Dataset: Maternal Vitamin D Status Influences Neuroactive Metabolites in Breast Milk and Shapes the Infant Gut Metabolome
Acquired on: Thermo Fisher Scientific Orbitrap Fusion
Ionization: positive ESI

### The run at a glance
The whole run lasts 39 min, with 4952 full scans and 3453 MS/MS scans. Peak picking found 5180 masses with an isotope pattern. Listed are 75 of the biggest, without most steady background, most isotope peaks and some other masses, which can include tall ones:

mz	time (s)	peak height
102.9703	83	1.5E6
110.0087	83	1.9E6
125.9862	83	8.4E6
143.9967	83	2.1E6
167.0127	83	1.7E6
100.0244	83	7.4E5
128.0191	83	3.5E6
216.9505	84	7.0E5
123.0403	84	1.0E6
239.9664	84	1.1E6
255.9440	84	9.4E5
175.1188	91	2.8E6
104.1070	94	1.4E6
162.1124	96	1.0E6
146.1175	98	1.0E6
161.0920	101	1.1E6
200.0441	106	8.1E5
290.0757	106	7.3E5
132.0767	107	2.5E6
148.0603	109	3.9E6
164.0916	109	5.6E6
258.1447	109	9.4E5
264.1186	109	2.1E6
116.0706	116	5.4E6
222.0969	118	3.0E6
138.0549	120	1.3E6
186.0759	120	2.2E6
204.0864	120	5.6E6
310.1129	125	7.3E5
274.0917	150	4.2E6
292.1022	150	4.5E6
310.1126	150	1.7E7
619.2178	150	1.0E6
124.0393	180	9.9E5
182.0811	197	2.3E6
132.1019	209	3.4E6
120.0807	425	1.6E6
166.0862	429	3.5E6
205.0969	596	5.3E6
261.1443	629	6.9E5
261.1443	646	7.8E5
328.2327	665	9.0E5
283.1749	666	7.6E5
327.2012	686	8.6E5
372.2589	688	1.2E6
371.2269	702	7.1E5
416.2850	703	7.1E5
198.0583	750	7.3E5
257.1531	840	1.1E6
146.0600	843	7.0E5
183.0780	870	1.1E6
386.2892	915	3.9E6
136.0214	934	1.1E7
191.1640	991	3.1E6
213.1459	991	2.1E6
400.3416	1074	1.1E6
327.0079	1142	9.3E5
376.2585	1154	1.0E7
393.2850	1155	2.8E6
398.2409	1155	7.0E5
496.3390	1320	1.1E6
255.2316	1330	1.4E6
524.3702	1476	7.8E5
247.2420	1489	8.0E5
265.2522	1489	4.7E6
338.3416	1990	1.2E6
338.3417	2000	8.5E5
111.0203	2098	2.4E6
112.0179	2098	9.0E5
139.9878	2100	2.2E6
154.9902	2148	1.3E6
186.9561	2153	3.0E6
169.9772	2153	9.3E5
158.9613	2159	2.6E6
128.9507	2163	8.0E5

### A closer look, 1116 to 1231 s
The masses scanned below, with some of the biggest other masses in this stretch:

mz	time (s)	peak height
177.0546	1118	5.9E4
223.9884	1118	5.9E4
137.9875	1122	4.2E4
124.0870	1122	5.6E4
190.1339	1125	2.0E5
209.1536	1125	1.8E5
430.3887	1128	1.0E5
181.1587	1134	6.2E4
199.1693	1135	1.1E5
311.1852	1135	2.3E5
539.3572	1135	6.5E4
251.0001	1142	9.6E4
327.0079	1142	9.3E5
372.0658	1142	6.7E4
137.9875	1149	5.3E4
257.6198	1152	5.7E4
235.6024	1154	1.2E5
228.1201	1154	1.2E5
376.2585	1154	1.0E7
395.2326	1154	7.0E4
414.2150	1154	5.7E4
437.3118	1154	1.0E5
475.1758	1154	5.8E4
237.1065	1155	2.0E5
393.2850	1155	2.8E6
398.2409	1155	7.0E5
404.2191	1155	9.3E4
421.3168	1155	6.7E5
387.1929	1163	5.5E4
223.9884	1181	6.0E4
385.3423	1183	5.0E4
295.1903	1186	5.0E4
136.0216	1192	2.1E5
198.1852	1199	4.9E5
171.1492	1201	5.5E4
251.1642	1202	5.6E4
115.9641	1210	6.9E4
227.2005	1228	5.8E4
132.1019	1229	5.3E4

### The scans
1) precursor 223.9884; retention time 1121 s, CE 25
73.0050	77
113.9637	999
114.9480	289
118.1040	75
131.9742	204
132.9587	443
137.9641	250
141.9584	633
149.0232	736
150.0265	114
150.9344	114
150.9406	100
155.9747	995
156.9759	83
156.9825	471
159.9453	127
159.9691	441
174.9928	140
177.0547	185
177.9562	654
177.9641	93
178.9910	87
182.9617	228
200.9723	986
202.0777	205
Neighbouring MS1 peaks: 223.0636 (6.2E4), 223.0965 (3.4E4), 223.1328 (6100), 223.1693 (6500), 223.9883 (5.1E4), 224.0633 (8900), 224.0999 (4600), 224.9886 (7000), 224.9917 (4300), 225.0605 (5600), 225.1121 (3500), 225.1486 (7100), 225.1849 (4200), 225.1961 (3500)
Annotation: Likely inorganic or metal-containing ion.

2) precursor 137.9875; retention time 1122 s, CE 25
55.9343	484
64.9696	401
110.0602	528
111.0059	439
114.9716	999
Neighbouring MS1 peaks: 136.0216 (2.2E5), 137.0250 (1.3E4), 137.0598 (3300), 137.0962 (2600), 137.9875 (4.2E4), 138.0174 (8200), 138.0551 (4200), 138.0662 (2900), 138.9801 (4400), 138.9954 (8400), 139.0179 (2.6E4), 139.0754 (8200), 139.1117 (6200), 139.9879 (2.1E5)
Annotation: Likely inorganic or metal-containing ion.

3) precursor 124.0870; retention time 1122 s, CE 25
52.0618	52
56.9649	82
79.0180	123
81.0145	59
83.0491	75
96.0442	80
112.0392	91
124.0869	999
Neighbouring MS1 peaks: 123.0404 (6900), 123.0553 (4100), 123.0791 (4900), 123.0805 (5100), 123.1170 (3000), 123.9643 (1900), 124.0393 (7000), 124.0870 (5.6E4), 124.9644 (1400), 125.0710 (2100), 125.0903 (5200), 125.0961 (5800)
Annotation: Best ion formula, uncertain: C6H10N3+. The call may need more than this one scan.

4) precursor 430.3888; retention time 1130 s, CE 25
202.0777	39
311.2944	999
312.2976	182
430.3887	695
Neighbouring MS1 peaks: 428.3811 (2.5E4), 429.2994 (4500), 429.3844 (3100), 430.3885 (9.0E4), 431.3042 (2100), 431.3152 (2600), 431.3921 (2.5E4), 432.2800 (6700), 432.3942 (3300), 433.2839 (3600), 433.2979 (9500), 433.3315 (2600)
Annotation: Best ion formula, uncertain: C25H52NO4+.
Peak formulas, by exact mass:
  430.3887 C25H52NO4+ precursor
  311.2944 C20H39O2+ (loss of C5H13NO2)

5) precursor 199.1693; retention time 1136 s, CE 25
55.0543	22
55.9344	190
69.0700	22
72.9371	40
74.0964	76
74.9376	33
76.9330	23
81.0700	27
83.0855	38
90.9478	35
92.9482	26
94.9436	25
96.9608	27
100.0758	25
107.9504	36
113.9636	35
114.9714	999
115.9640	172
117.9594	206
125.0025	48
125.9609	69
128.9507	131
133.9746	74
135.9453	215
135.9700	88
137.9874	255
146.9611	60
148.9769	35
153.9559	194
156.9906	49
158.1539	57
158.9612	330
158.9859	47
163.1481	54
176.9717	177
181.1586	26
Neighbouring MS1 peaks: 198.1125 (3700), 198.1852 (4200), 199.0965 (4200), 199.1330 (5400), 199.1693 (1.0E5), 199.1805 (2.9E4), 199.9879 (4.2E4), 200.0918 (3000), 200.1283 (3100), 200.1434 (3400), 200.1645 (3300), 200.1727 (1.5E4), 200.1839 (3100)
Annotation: Ion formula C12H23O2+; adduct and structure open. Another ion of the same compound would help confirm this. Some main peaks are unassigned, so the spectrum may be mixed.

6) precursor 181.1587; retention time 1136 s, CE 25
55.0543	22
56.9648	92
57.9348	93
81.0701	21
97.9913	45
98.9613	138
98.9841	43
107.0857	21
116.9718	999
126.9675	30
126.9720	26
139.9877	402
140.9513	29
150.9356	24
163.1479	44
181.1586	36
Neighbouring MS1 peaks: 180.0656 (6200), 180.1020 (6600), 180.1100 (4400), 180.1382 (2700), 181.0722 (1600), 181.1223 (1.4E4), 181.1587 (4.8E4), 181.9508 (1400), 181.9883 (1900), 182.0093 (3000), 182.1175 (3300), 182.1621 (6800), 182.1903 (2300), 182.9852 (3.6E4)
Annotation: Ion formula C12H21O+; adduct and structure open. Some main peaks are unassigned, so the spectrum may be mixed.

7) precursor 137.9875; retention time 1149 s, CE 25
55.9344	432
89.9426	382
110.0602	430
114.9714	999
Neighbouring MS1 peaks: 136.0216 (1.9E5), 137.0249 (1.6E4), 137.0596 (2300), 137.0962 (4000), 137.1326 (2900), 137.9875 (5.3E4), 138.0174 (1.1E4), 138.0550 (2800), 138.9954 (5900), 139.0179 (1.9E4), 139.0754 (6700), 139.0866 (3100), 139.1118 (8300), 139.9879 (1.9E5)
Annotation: Likely inorganic or metal-containing ion.

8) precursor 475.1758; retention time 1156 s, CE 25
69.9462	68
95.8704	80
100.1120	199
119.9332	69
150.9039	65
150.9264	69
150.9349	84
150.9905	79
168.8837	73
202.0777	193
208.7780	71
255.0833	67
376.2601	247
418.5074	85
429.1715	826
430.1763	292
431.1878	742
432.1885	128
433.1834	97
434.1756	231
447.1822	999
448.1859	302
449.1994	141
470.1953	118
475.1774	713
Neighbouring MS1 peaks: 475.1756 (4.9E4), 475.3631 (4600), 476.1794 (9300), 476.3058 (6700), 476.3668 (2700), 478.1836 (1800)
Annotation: Mass differences fit CO to 447.1822, CH2O2 to 429.1715. By mass alone: 100.1120 C6H14N+. Tentative formulas, best first: C16H31N2O14+, score 0.40.

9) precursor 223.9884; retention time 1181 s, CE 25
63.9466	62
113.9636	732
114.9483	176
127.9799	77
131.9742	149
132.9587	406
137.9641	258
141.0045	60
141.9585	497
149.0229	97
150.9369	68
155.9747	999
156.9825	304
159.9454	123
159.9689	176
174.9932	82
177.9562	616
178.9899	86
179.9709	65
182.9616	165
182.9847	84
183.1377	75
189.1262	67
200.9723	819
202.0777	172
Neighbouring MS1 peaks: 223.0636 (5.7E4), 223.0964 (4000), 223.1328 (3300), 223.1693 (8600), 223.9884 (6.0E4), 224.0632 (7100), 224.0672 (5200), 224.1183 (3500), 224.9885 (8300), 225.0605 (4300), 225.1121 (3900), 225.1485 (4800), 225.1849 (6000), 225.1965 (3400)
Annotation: Likely inorganic or metal-containing ion.

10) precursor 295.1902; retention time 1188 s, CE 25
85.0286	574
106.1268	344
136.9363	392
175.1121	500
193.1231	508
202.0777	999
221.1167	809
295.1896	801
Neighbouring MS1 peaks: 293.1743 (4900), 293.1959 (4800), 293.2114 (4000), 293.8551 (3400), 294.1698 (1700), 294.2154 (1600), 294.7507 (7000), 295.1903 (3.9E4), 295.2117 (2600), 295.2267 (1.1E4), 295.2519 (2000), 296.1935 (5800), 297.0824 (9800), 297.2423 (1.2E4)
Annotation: Ion C17H27O4+, likely [M+H]+ of C17H26O4; structure open.
Peak formulas, by exact mass:
  295.1896 C17H27O4+ precursor
  221.1167 C13H17O3+ (loss of C4H10O)
  193.1231 C12H17O2+ (loss of C5H10O2)
  175.1121 C12H15O+ (loss of C5H12O3)
  85.0286 C4H5O2+
Candidates for C17H26O4 [M+H]+, with the chance of each:
  6-Gingerol, CCCCCC(O)CC(=O)CCc1ccc(O)c(OC)c1: 18%
  CCOC(=O)C(=CCC1CC=C(C)C1(C)C)C(=O)OCC: 4%
  not listed: 78%

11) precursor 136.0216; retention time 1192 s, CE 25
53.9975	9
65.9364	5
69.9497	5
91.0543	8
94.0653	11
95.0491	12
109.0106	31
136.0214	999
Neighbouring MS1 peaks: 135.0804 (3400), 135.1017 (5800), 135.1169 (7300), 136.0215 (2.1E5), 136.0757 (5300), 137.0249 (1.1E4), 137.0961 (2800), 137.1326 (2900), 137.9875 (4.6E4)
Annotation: Ion formula C7H6NS+; adduct and structure open.

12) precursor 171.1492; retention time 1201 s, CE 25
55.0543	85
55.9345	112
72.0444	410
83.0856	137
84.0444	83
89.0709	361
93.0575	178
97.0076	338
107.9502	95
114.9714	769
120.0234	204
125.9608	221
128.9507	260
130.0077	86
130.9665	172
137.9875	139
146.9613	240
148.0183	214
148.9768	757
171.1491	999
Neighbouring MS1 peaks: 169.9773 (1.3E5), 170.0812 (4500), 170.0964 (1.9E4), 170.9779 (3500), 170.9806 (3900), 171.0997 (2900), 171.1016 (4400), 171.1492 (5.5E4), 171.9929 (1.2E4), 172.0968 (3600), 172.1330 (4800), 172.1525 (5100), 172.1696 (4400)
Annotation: Best ion formula, uncertain: C9H19N2O+. The call may need more than this one scan. Some main peaks are unassigned, so the spectrum may be mixed.

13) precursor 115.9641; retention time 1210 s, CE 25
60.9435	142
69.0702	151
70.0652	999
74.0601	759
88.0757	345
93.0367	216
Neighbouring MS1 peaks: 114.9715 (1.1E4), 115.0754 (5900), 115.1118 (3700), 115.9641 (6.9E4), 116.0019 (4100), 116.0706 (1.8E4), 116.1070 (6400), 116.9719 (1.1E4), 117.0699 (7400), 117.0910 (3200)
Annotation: No annotation.

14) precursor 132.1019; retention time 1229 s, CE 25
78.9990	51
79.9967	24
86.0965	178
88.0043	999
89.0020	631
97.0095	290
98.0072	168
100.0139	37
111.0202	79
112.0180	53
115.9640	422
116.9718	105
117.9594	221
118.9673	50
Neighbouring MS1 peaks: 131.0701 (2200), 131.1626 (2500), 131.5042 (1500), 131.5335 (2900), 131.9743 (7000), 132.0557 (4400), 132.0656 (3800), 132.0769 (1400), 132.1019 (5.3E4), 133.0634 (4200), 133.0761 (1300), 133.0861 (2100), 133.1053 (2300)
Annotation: Ion C6H14NO2+, likely [M+H]+ of C6H13NO2; structure open. Some main peaks are unassigned, so the spectrum may be mixed.

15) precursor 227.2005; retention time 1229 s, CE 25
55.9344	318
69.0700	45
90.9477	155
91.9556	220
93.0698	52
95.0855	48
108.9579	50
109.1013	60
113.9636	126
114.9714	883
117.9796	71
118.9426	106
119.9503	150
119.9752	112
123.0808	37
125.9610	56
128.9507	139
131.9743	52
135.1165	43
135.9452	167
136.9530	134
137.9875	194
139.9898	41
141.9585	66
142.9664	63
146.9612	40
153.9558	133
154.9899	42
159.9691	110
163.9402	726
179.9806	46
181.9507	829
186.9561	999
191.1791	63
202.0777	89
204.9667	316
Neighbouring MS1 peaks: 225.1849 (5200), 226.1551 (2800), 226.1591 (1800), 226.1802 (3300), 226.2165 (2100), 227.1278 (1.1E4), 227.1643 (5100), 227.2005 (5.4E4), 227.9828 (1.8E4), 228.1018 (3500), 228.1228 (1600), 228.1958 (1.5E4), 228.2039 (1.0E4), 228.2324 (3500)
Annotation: Best ion formula, uncertain: C14H27O2+. Another ion of the same compound would help confirm this. Some main peaks are unassigned, so the spectrum may be mixed.

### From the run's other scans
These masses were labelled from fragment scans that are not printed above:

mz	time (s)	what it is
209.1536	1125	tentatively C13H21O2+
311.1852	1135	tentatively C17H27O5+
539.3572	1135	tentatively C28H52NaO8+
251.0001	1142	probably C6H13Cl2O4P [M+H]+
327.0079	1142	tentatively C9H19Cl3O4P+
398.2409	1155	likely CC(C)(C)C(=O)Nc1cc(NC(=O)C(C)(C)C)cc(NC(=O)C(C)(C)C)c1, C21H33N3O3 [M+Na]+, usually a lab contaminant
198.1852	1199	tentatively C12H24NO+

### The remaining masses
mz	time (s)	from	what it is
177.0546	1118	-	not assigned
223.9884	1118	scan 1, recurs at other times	probably an inorganic or metal-containing ion (perhaps background, or a peak's tail)
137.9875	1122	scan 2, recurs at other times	probably an inorganic or metal-containing ion (perhaps background, or a peak's tail)
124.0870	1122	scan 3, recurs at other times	tentatively C6H10N3+ (perhaps background, or a peak's tail)
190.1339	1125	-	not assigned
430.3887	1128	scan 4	tentatively C25H52NO4+
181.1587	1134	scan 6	probably C12H21O+ (the spectrum may be mixed)
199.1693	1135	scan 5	probably C12H23O2+ (the spectrum may be mixed)
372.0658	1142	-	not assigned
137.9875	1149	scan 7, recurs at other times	probably an inorganic or metal-containing ion (perhaps background, or a peak's tail)
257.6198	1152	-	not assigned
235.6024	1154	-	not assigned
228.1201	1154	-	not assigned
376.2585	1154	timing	probably [M+H]+ of the molecule that gives 398.2409 (C21H33N3O3), usually a lab contaminant
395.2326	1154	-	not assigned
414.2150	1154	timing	probably [M+K]+ of the molecule that gives 398.2409 (C21H33N3O3), usually a lab contaminant
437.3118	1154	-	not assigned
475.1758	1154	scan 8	not assigned
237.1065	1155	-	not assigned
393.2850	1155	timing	probably [M+NH4]+ of the molecule that gives 398.2409 (C21H33N3O3), usually a lab contaminant
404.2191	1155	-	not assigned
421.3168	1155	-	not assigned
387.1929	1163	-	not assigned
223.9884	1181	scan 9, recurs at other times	probably an inorganic or metal-containing ion (perhaps background, or a peak's tail)
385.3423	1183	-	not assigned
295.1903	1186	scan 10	probably C17H26O4 [M+H]+
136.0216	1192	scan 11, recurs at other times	probably C7H6NS+ (perhaps background, or a peak's tail)
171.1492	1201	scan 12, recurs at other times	tentatively C9H19N2O+ (the spectrum may be mixed) (perhaps background, or a peak's tail)
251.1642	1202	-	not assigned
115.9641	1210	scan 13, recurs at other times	not assigned (perhaps background, or a peak's tail)
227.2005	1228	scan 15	tentatively C14H27O2+ (the spectrum may be mixed)
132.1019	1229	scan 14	probably C6H13NO2 [M+H]+ (the spectrum may be mixed)

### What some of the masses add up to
- At 1155 s, 4 masses probably come from one molecule, likely CC(C)(C)C(=O)Nc1cc(NC(=O)C(C)(C)C)cc(NC(=O)C(C)(C)C)c1 (C21H33N3O3), usually a lab contaminant: 398.2409 [M+Na]+, 376.2585 [M+H]+, 393.2850 [M+NH4]+ and 414.2150 [M+K]+.